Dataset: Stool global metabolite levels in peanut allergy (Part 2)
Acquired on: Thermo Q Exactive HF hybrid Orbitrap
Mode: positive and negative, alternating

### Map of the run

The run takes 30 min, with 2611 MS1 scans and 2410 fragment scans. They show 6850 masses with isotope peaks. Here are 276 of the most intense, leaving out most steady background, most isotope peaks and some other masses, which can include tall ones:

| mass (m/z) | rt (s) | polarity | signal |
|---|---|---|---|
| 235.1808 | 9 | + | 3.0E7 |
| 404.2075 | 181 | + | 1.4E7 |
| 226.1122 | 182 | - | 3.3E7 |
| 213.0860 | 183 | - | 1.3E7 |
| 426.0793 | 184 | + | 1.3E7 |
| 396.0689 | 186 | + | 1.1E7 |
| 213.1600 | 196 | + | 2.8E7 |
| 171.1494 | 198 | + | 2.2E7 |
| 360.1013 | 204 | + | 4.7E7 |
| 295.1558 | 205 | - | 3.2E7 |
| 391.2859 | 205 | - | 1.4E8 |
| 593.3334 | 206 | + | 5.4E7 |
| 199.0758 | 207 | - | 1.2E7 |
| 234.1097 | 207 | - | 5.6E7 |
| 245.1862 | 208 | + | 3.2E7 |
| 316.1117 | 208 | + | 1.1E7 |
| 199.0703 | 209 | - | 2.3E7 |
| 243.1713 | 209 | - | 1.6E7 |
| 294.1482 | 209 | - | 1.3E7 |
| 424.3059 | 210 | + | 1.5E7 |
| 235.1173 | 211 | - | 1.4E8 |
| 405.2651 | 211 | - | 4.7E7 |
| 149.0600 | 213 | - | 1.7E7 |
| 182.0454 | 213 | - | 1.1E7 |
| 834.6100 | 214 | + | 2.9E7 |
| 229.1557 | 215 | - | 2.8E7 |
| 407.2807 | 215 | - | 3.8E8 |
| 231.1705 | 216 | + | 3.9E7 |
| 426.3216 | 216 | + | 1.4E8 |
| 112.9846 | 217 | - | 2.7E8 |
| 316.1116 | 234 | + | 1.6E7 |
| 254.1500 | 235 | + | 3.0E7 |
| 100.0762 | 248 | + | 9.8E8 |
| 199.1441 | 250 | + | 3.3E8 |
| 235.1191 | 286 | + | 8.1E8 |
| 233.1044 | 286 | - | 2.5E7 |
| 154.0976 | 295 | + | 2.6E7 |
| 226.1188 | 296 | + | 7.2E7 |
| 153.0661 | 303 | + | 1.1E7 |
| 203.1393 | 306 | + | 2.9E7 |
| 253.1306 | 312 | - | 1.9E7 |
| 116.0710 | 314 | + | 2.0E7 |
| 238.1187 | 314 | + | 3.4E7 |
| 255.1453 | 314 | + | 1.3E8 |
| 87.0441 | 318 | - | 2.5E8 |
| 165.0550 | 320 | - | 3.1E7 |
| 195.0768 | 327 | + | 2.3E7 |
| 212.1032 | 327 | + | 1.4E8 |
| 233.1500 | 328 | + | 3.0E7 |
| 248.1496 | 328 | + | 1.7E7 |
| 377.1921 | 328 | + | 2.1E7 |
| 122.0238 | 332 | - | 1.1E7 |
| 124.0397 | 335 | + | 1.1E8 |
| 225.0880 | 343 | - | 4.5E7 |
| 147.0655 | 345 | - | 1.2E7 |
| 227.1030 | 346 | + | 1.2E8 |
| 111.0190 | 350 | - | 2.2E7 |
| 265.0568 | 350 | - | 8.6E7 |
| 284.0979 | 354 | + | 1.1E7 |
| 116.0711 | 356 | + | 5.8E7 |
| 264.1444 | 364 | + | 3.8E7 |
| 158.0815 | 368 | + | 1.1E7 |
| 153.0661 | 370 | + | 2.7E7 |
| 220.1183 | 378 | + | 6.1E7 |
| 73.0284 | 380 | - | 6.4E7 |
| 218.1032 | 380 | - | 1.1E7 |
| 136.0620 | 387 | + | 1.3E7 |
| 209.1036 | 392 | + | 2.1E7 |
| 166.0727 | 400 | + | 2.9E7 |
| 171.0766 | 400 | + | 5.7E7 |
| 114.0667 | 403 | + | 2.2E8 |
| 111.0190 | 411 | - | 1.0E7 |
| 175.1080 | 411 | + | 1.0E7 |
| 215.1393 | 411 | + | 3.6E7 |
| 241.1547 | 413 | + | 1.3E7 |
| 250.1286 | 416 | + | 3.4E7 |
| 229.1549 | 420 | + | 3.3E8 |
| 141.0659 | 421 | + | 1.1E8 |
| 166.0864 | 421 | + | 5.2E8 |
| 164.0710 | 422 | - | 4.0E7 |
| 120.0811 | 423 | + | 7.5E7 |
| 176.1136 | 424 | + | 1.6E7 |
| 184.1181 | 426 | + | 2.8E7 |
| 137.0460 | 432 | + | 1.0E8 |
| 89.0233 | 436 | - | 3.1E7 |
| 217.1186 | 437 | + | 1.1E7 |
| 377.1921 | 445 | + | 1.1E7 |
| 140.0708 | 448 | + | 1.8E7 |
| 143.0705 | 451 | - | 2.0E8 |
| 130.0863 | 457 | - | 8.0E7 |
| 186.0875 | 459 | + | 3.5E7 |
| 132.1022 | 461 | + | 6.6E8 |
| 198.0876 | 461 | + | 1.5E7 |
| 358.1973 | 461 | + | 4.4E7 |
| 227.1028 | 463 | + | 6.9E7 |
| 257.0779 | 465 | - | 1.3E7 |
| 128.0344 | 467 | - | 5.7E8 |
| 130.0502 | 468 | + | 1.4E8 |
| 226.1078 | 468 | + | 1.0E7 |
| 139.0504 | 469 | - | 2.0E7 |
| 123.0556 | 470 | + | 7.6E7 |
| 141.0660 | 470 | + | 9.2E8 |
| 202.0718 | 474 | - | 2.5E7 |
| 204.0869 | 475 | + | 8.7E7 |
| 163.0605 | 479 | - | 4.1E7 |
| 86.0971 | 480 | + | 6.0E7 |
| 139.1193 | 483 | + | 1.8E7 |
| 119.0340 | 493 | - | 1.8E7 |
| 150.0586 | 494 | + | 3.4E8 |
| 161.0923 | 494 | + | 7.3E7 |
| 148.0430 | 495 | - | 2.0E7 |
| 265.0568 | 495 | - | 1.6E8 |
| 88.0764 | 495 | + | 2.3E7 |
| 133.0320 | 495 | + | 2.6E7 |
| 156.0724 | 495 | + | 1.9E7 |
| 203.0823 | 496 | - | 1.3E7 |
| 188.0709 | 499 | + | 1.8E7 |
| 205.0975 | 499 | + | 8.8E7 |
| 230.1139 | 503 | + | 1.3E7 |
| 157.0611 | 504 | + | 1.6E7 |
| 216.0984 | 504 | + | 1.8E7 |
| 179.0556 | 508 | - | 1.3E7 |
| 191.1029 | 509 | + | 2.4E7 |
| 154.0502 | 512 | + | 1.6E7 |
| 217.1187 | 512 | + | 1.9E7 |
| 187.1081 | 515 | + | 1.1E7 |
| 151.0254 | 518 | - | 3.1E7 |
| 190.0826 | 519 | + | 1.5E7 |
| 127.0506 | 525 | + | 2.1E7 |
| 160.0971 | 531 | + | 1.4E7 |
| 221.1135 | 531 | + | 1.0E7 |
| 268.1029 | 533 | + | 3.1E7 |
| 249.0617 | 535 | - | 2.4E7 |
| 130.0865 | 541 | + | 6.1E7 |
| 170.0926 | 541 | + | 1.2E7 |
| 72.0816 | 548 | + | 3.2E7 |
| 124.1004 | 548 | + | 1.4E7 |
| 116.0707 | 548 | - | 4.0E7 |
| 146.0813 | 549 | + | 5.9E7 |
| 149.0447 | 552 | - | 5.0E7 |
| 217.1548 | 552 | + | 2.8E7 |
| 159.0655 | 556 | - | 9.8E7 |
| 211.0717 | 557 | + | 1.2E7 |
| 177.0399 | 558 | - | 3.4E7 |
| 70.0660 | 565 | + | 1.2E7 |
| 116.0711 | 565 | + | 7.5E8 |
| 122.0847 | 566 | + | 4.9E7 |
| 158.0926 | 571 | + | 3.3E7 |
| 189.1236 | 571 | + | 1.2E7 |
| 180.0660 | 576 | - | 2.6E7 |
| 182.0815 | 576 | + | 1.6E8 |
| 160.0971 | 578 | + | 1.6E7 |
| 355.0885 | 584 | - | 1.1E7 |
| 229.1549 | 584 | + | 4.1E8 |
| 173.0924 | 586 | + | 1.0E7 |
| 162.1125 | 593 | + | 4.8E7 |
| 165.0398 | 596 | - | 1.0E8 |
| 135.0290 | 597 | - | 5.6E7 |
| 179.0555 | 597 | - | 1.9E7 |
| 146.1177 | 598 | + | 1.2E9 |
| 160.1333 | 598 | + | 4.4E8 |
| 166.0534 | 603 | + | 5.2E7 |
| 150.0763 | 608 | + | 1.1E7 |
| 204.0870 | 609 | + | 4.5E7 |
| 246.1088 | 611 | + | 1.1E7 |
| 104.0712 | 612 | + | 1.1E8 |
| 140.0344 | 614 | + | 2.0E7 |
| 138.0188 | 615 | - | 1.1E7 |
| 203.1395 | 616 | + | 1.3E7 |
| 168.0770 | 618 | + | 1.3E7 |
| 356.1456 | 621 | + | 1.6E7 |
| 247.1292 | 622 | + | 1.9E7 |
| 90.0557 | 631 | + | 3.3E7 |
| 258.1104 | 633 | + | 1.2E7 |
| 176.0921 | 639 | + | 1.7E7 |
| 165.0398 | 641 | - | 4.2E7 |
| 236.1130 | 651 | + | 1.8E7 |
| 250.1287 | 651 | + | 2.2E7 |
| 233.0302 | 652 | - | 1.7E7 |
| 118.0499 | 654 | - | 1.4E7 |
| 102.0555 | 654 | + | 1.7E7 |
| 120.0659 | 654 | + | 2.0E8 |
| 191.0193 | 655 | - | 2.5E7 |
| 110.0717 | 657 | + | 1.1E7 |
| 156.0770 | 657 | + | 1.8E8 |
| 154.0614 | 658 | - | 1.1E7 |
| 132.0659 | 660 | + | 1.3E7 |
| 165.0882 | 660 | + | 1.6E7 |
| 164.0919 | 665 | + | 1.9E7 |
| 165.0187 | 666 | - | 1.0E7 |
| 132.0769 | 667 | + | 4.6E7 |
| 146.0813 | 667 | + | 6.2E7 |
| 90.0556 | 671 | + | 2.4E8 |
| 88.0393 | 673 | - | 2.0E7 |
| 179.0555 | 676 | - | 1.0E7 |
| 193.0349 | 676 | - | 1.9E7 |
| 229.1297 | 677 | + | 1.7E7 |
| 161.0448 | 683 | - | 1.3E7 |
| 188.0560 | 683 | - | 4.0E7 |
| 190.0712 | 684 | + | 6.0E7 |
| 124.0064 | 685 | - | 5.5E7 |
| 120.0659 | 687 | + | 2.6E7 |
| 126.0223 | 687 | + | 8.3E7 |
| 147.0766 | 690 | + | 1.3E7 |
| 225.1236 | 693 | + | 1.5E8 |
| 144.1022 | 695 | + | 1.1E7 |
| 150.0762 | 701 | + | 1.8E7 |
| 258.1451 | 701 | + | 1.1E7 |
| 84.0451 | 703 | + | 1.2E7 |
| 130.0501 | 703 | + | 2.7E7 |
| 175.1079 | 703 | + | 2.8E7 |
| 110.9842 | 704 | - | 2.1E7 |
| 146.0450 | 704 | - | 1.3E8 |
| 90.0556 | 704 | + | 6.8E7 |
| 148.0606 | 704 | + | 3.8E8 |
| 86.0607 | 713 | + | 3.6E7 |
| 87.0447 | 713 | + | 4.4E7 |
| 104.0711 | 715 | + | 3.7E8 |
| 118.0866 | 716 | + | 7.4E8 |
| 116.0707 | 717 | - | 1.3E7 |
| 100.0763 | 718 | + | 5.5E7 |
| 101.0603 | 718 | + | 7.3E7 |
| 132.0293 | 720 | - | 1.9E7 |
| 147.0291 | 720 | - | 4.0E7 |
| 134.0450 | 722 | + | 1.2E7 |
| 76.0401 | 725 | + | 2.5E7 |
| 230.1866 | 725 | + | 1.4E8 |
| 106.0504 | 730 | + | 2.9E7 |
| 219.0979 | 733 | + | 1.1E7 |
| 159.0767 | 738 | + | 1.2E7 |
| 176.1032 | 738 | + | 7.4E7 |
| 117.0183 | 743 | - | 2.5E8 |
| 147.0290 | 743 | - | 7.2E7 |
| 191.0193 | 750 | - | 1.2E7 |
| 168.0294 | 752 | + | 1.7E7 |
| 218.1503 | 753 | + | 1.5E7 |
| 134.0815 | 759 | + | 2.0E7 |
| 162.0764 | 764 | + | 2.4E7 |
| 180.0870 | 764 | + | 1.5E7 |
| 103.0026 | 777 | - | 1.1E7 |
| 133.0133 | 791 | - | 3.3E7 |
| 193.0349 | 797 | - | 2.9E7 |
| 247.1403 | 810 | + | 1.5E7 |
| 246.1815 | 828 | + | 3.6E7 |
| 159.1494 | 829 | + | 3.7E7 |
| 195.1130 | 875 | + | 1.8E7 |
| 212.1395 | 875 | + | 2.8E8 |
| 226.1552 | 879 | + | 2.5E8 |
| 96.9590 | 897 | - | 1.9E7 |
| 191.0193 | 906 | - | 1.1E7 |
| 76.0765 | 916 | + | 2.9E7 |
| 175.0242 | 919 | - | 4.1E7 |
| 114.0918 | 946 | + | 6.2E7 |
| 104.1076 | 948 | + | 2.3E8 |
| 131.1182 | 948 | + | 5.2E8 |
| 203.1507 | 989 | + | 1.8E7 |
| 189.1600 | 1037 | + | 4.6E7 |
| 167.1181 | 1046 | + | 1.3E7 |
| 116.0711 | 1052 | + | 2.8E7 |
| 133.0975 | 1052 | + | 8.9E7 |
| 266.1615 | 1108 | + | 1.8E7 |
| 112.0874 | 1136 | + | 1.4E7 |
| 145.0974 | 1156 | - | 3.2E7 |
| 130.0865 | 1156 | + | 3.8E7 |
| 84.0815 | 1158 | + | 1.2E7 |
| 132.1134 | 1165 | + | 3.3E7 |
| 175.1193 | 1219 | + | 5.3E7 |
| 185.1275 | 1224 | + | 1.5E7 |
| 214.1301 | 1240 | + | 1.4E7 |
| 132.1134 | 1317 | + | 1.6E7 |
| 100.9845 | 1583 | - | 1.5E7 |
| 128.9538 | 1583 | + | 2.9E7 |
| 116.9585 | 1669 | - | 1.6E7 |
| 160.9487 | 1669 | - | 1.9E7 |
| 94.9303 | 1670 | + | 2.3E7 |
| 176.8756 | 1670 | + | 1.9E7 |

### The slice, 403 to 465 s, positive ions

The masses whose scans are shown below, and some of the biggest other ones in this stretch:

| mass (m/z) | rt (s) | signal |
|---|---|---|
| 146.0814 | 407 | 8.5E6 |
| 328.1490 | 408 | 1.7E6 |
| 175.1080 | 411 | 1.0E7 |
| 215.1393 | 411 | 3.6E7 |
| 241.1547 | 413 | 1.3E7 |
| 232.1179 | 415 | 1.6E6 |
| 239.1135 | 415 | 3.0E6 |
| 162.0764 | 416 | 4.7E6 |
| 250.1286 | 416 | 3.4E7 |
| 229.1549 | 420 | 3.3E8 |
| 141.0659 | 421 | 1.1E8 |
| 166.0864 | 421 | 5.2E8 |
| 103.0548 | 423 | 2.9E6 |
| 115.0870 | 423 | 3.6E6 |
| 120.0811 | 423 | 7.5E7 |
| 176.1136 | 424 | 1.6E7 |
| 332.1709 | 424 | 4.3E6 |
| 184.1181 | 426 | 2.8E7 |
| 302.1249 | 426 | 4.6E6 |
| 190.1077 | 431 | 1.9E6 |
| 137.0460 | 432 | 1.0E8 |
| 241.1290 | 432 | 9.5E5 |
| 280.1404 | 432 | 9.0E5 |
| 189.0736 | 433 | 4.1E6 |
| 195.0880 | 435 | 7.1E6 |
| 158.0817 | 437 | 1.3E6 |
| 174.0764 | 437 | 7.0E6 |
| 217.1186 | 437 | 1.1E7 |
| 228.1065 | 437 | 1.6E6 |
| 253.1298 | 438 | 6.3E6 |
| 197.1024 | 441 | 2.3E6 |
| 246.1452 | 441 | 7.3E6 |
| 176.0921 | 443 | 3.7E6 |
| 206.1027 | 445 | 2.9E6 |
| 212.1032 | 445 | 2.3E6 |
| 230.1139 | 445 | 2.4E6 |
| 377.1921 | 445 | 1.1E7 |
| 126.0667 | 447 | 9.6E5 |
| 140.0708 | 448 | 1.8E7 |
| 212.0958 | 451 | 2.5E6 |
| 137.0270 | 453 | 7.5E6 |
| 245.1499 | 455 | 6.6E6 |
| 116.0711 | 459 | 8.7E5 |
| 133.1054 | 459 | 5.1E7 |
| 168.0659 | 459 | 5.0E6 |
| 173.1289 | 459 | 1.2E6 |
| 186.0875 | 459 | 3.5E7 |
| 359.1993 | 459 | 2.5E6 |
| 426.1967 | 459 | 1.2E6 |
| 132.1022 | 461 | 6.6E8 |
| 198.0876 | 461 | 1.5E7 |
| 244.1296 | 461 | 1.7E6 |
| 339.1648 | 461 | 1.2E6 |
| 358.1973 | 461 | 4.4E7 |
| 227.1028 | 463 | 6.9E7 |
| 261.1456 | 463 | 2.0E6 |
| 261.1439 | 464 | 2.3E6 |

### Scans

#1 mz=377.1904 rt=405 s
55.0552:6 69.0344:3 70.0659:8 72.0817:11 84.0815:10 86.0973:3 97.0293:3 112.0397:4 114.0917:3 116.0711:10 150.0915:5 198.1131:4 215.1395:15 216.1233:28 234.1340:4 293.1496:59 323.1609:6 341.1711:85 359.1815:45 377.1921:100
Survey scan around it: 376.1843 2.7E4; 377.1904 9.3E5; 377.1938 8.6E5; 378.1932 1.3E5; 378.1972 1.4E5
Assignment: Ion C16H29N2O8+, likely [M+H]+ of C16H28N2O8; structure open. Estimated probability 0.92.
Assigned peaks:
377.1921 C16H29N2O8+ precursor
359.1815 C16H27N2O7+ loss of H2O
341.1711 C16H25N2O6+ loss of 2 H2O
323.1609 C16H23N2O5+ loss of 3 H2O
293.1496 C15H21N2O4+
234.1340 C10H20NO5+
216.1233 C10H18NO4+
215.1395 C10H19N2O3+
198.1131 C10H16NO3+
150.0915 C9H12NO+
116.0711 C5H10NO2+
112.0397 C5H6NO2+
84.0815 C5H10N+
72.0817 C4H10N+
70.0659 C4H8N+
55.0552 C4H7+
Structure candidates for C16H28N2O8 [M+H]+, most likely first:
CC(C)C(NCC(=O)C(O)C(O)C(O)CO)C(=O)N1CCCC1C(=O)O (in silico), p=9%
CC(C)C(NCC1(O)OC(CO)C(O)C1O)C(=O)N1CCCC1C(=O)O (in silico), p=5%
not listed, p=86%

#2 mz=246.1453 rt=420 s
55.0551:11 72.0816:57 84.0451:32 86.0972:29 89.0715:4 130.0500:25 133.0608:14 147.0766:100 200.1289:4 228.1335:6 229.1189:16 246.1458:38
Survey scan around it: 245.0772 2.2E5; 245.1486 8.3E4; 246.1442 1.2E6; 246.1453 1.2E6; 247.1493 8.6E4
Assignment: [M+H]+ of C10H19N3O4; a weak lead is H-Val-Gln-OH, CC(C)C(N)C(=O)NC(CCC(N)=O)C(=O)O or something close to it. Estimated probability 0.54.
Assigned peaks:
246.1458 C10H20N3O4+ precursor
229.1189 C10H17N2O4+ loss of NH3
228.1335 C10H18N3O3+ loss of H2O
147.0766 C5H11N2O3+ loss of C5H9NO
133.0608 C4H9N2O3+
130.0500 C5H8NO3+
89.0715 C3H9N2O+
86.0972 C5H12N+
84.0451 C4H6NO+
72.0816 C4H10N+
55.0551 C4H7+

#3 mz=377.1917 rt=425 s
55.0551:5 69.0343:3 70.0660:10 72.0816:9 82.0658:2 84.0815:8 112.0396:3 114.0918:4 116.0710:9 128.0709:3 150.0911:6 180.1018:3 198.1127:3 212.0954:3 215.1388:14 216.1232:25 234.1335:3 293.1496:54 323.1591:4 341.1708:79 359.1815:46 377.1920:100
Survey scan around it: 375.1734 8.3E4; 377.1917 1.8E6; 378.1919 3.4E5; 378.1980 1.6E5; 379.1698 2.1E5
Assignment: Ion C16H29N2O8+, likely [M+H]+ of C16H28N2O8; structure open. Estimated probability 0.92.
Assigned peaks:
377.1920 C16H29N2O8+ precursor
359.1815 C16H27N2O7+ loss of H2O
341.1708 C16H25N2O6+ loss of 2 H2O
323.1591 C16H23N2O5+ loss of 3 H2O
293.1496 C15H21N2O4+
234.1335 C10H20NO5+
216.1232 C10H18NO4+
215.1388 C10H19N2O3+
198.1127 C10H16NO3+
150.0911 C9H12NO+
116.0710 C5H10NO2+
114.0918 C6H12NO+
84.0815 C5H10N+
72.0816 C4H10N+
70.0660 C4H8N+
55.0551 C4H7+
Structure candidates for C16H28N2O8 [M+H]+, most likely first:
CC(C)C(NCC(=O)C(O)C(O)C(O)CO)C(=O)N1CCCC1C(=O)O (in silico), p=9%
CC(C)C(NCC1(O)OC(CO)C(O)C1O)C(=O)N1CCCC1C(=O)O (in silico), p=5%
not listed, p=86%

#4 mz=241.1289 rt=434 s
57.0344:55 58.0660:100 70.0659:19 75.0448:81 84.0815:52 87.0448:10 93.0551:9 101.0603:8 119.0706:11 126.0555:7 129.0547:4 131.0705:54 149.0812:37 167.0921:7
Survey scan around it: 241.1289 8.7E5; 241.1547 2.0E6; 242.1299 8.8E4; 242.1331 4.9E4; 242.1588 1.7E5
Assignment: Small ions: 126.0555 C6H8NO2+, 119.0706 C5H11O3+, 93.0551 C3H9O3+, 84.0815 C5H10N+, 75.0448 C3H7O2+, 70.0659 C4H8N+, 58.0660 C3H8N+. Commonly read as 84.0815 (lysine or pipecolate immonium), 70.0659 (proline immonium), though other structures fit. Formula candidates: C10H17N4O3+ 0.18. The spectrum may be mixed.

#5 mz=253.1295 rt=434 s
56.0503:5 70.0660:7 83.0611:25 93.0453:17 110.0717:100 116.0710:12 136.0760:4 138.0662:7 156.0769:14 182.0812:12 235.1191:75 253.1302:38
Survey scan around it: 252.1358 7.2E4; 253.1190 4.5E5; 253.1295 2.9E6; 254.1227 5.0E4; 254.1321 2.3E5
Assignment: [M+H]+ of C11H16N4O3; a weak lead is Histidylproline, NC(Cc1c[nH]cn1)C(=O)N1CCCC1C(=O)O or something close to it. Estimated probability 0.54. Class: Carboxylic acids and derivatives.
Assigned peaks:
253.1302 C11H17N4O3+ precursor
235.1191 C11H15N4O2+ loss of H2O
182.0812 C9H12NO3+ loss of C2H5N3
156.0769 C6H10N3O2+ loss of C5H7NO
138.0662 C6H8N3O+
116.0710 C5H10NO2+
110.0717 C5H8N3+
93.0453 C5H5N2+
83.0611 C4H7N2+
70.0660 C4H8N+
56.0503 C3H6N+

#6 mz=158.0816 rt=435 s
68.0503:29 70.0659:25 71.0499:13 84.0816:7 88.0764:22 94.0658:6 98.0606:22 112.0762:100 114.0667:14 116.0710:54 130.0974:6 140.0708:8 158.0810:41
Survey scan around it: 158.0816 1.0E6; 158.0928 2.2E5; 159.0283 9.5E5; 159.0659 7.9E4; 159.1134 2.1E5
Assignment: The ion is C7H12NO3+. Estimated probability 1.00.
Assigned peaks:
158.0810 C7H12NO3+ precursor
140.0708 C7H10NO2+ loss of H2O
116.0710 C5H10NO2+ loss of C2H2O
112.0762 C6H10NO+ loss of CH2O2
98.0606 C5H8NO+ loss of C2H4O2
94.0658 C6H8N+ loss of CH2O2 + H2O
88.0764 C4H10NO+ loss of C3H2O2
84.0816 C5H10N+ loss of C2H2O3
71.0499 C4H7O+ loss of C3H5NO2
70.0659 C4H8N+ loss of C3H4O3
68.0503 C4H6N+ loss of C3H6O3

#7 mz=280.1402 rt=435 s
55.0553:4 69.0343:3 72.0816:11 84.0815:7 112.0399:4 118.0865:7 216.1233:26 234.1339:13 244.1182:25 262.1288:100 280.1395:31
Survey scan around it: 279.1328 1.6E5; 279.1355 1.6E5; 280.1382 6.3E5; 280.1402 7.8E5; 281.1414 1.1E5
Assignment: Ion C11H22NO7+, likely [M+H]+ of C11H21NO7; structure open. Estimated probability 0.97. Class: Carboxylic acids and derivatives.
Assigned peaks:
280.1395 C11H22NO7+ precursor
262.1288 C11H20NO6+ loss of H2O
244.1182 C11H18NO5+ loss of 2 H2O
234.1339 C10H20NO5+ loss of CH2O2
216.1233 C10H18NO4+ loss of CH2O2 + H2O
118.0865 C5H12NO2+
84.0815 C5H10N+
72.0816 C4H10N+
55.0553 C4H7+
Structure candidates for C11H21NO7 [M+H]+, most likely first:
CC(C)C(NCC(=O)C(O)C(O)C(O)CO)C(=O)O, p=10%
N-(1-Deoxy-1-fructosyl)valine, CC(C)C(NCC1(O)OC(CO)C(O)C1O)C(=O)O, p=8%
N-(1-deoxy-fructopyranos-1-yl)-valine betaine, CC(C)C(NCC1(O)OCC(O)C(O)C1O)C(=O)O, p=8%
not listed, p=74%

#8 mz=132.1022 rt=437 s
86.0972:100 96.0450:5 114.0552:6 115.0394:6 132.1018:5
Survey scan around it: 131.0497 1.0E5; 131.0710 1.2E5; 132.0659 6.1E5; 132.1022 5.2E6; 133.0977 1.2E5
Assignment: [M+H]+ of C6H13NO2; probably Leucine, CC(C)CC(N)C(=O)O or a near isomer. Estimated probability 0.79. Class: Carboxylic acids and derivatives.
Assigned peaks:
132.1018 C6H14NO2+ precursor
86.0972 C5H12N+ loss of CH2O2

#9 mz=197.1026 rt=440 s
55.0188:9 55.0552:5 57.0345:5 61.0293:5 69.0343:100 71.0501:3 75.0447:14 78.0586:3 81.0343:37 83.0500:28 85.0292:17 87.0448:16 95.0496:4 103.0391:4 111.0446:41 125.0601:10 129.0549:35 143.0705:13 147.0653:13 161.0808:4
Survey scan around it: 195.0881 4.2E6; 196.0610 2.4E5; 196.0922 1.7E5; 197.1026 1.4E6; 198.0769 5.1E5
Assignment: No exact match. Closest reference: Mannitol, OCC(O)C(O)C(O)C(O)CO ([M+H]+ 183.0863), shifted by +14.0157 (+CH2). 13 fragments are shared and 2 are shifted. Likely C7H16O6, observed as [M+H]+. The formula is firmer than the structure.
Assigned peaks:
161.0808 C7H13O4+ loss of 2 H2O
147.0653 C6H11O4+
143.0705 C7H11O3+ loss of 3 H2O
129.0549 C6H9O3+
125.0601 C7H9O2+
111.0446 C6H7O2+
103.0391 C4H7O3+
95.0496 C6H7O+
87.0448 C4H7O2+
85.0292 C4H5O2+
83.0500 C5H7O+
81.0343 C5H5O+
75.0447 C3H7O2+
71.0501 C4H7O+
69.0343 C4H5O+
61.0293 C2H5O2+
57.0345 C3H5O+
55.0552 C4H7+
55.0188 C3H3O+

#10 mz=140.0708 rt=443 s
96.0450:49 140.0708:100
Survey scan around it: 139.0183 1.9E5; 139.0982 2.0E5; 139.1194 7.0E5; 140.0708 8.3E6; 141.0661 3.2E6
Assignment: Ion C7H10NO2+, likely [M+H]+ of C7H9NO2; structure open. Estimated probability 0.83.
Assigned peaks:
140.0708 C7H10NO2+ precursor
96.0450 C5H6NO+ loss of C2H4O

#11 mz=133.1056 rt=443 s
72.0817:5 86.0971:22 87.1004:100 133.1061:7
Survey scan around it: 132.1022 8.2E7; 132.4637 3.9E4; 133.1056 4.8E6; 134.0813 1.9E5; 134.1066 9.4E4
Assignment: The ion is C6H14NO2+. The selected precursor is its M+1 isotope peak.

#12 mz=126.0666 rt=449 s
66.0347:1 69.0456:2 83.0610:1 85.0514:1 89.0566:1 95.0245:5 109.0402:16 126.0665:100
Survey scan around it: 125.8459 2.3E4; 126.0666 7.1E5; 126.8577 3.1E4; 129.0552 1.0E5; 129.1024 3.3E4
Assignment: The ion is C5H8N3O+. Estimated probability 1.00. Class: Diazines.
Assigned peaks:
126.0665 C5H8N3O+ precursor
109.0402 C5H5N2O+ loss of NH3
95.0245 C4H3N2O+ loss of CH5N
83.0610 C4H7N2+ loss of HNCO
69.0456 C3H5N2+ loss of C2H3NO
66.0347 C4H4N+ loss of CH4N2O

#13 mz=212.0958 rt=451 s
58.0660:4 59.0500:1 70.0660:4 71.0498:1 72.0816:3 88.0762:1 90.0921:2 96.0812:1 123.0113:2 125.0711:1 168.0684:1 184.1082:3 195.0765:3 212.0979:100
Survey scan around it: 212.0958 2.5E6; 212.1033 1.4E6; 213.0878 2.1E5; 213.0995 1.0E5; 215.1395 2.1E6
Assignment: Small ions: 96.0812 C6H10N+, 90.0921 C4H12NO+, 88.0762 C4H10NO+, 72.0816 C4H10N+, 70.0660 C4H8N+, 59.0500 C3H7O+, 58.0660 C3H8N+. Commonly read as 70.0660 (proline immonium), though other structures fit.

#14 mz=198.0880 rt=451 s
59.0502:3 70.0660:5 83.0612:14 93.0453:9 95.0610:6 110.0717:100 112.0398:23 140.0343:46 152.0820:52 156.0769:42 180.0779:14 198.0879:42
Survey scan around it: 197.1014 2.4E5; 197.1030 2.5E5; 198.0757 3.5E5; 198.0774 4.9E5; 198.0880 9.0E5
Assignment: Level 3: C8H11N3O3 | [M+H]+ | N-Acetylhistidine or isomer | CC(=O)NC(Cc1cnc[nH]1)C(=O)O.
Assigned peaks:
198.0879 C8H12N3O3+ precursor
180.0779 C8H10N3O2+ loss of H2O
156.0769 C6H10N3O2+ loss of C2H2O
152.0820 C7H10N3O+ loss of CH2O2
110.0717 C5H8N3+ loss of C3H4O3
95.0610 C5H7N2+
93.0453 C5H5N2+
83.0612 C4H7N2+

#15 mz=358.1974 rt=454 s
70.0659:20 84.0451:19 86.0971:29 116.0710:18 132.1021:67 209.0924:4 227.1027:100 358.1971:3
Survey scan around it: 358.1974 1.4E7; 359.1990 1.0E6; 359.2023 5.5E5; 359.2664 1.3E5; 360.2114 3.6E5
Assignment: Ion C16H28N3O6+, likely [M+H]+ of C16H27N3O6; structure open. Estimated probability 0.99.
Assigned peaks:
358.1971 C16H28N3O6+ precursor
227.1027 C10H15N2O4+
209.0924 C10H13N2O3+
132.1021 C6H14NO2+
116.0710 C5H10NO2+
86.0971 C5H12N+
84.0451 C4H6NO+
70.0659 C4H8N+

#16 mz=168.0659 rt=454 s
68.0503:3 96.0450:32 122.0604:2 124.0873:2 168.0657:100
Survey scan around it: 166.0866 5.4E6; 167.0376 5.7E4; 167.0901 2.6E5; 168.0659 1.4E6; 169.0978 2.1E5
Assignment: The ion is C8H10NO3+. Estimated probability 0.98.
Assigned peaks:
168.0657 C8H10NO3+ precursor
122.0604 C7H8NO+ loss of CH2O2
96.0450 C5H6NO+ loss of C3H4O2
68.0503 C4H6N+

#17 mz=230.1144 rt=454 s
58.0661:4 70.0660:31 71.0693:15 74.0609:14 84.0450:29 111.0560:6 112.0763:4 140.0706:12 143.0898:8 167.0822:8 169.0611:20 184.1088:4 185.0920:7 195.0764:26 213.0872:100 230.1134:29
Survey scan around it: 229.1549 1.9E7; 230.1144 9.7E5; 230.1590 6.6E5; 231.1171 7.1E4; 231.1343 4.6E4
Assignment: The ion is C9H16N3O4+. Estimated probability 0.99.
Assigned peaks:
230.1134 C9H16N3O4+ precursor
213.0872 C9H13N2O4+ loss of NH3
195.0764 C9H11N2O3+ loss of H2O + NH3
185.0920 C8H13N2O3+ loss of CH3NO
169.0611 C7H9N2O3+ loss of C2H7NO
167.0822 C8H11N2O2+ loss of CH5NO2
140.0706 C7H10NO2+ loss of C2H6N2O2
112.0763 C6H10NO+
111.0560 C5H7N2O+
84.0450 C4H6NO+
74.0609 C3H8NO+
70.0660 C4H8N+
58.0661 C3H8N+

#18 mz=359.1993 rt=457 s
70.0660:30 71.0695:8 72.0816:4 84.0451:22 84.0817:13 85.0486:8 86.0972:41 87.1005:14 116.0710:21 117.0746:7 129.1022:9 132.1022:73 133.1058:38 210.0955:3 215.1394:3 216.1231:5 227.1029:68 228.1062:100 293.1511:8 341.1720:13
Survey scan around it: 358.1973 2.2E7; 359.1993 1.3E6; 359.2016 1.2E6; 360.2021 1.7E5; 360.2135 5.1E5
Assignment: Ion C16H28N3O6+, likely [M+H]+ of C16H27N3O6; structure open. The selected precursor is its M+1 isotope peak. Estimated probability 0.92. The spectrum may be mixed.

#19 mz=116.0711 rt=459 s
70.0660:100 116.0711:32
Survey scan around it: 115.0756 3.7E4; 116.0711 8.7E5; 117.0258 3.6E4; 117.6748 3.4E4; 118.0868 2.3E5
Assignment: [M+H]+ of C5H9NO2, probably Proline, O=C(O)C1CCCN1. Estimated probability 0.88. Class: Carboxylic acids and derivatives.
Assigned peaks:
116.0711 C5H10NO2+ precursor
70.0660 C4H8N+ pyrrolinium (proline/pyrrolidine immonium)
Structure candidates for C5H9NO2 [M+H]+, most likely first:
Proline, O=C(O)C1CCCN1, p=88%
not listed, p=12%

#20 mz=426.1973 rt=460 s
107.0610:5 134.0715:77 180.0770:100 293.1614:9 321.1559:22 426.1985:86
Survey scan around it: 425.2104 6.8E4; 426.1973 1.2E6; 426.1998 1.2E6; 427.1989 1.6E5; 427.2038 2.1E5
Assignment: Small ions: 134.0715 C7H8N3+. Formula candidates: C18H28N5O7+ 0.14.

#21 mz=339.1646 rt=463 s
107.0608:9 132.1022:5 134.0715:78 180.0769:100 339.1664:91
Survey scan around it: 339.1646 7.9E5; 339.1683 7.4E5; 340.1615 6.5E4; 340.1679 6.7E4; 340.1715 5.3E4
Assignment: Ion formula probably C15H23N4O5+. Estimated probability 0.53. The spectrum may be mixed.
Assigned peaks:
339.1664 C15H23N4O5+ precursor
180.0769 C8H10N3O2+
134.0715 C7H8N3+
132.1022 C6H14NO2+
107.0608 C6H7N2+

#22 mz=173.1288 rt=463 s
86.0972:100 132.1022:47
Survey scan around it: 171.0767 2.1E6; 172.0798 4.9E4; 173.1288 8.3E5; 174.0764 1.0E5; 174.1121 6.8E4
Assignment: The ion is C8H17N2O2+. Estimated probability 0.99.
Assigned peaks:
132.1022 C6H14NO2+ loss of C2H3N
86.0972 C5H12N+ loss of C3H5NO2

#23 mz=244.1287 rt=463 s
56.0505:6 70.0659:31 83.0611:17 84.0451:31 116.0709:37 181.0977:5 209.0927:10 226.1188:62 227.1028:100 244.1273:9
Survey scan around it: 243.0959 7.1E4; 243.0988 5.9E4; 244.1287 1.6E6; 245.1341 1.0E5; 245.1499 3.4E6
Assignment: [M+H]+ of C10H17N3O4; a weak lead is glutaminylproline, NC(=O)CCC(N)C(=O)N1CCCC1C(=O)O or something close to it. Estimated probability 0.52.
Assigned peaks:
244.1273 C10H18N3O4+ precursor
227.1028 C10H15N2O4+ loss of NH3
226.1188 C10H16N3O3+ loss of H2O
209.0927 C10H13N2O3+ loss of H2O + NH3
181.0977 C9H13N2O2+ loss of CH5NO2
116.0709 C5H10NO2+
84.0451 C4H6NO+
83.0611 C4H7N2+
70.0659 C4H8N+
56.0505 C3H6N+
Structure candidates for C10H17N3O4 [M+H]+, most likely first:
glutaminylproline, NC(=O)CCC(N)C(=O)N1CCCC1C(=O)O, p=40%
not listed, p=60%

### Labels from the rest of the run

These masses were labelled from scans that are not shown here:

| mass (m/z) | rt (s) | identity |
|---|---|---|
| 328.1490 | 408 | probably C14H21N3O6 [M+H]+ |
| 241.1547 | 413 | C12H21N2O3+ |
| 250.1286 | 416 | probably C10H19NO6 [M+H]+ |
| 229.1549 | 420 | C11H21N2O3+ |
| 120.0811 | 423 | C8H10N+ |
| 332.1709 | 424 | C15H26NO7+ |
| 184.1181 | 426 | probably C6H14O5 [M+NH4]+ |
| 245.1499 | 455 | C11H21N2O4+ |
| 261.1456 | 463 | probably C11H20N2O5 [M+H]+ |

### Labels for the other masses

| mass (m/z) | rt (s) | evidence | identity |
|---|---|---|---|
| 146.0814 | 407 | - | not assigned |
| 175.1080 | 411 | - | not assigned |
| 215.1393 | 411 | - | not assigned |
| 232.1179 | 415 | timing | probably [M+H-H2O]+ of the molecule that gives 250.1286 (C10H19NO6) |
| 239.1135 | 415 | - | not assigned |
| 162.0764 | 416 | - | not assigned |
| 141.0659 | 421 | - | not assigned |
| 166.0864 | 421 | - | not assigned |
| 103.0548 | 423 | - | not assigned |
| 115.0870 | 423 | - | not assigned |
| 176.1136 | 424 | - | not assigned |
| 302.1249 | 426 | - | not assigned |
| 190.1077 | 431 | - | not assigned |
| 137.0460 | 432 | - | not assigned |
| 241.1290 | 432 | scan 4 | not assigned |
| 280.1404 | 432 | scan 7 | probably C11H21NO7 [M+H]+ |
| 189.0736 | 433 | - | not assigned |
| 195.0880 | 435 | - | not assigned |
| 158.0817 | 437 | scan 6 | C7H12NO3+ |
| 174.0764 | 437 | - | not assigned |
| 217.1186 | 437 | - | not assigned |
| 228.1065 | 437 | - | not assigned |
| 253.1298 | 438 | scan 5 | tentatively Histidylproline or an isomer, C11H16N4O3 [M+H]+ |
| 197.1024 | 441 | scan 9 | probably C7H16O6 [M+H]+ |
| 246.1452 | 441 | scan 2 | tentatively H-Val-Gln-OH or an isomer, C10H19N3O4 [M+H]+ |
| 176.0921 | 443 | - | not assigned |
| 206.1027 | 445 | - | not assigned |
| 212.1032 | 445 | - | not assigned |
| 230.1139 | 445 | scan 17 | C9H16N3O4+ |
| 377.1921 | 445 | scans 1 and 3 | probably C16H28N2O8 [M+H]+ |
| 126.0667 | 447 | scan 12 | C5H8N3O+ |
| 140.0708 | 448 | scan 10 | probably C7H9NO2 [M+H]+ |
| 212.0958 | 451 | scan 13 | not assigned |
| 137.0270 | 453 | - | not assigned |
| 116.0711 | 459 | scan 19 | likely Proline, C5H9NO2 [M+H]+ |
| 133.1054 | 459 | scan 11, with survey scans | probably an isotope peak of 132.1022 |
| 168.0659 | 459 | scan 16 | C8H10NO3+ |
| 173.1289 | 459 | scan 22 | C8H17N2O2+ |
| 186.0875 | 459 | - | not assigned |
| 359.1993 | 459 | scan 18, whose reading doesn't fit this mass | not assigned |
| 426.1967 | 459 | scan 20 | not assigned |
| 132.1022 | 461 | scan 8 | likely Leucine or an isomer, C6H13NO2 [M+H]+ |
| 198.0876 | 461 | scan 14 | tentatively N-Acetylhistidine or an isomer, C8H11N3O3 [M+H]+ |
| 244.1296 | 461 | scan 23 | tentatively glutaminylproline or an isomer, C10H17N3O4 [M+H]+ |
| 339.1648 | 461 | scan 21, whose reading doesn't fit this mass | not assigned |
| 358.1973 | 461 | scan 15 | probably C16H27N3O6 [M+H]+ |
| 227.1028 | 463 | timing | probably [M+H-NH3]+ of the molecule that gives 244.1296 (tentatively glutaminylproline or an isomer) |
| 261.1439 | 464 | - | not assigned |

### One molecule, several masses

- At 416 s, 2 masses probably come from one molecule, C10H19NO6: 250.1286 [M+H]+ and 232.1179 [M+H-H2O]+.
- At 461 s, 2 masses probably come from one molecule, tentatively glutaminylproline or an isomer (C10H17N3O4): 244.1296 [M+H]+ and 227.1028 [M+H-NH3]+.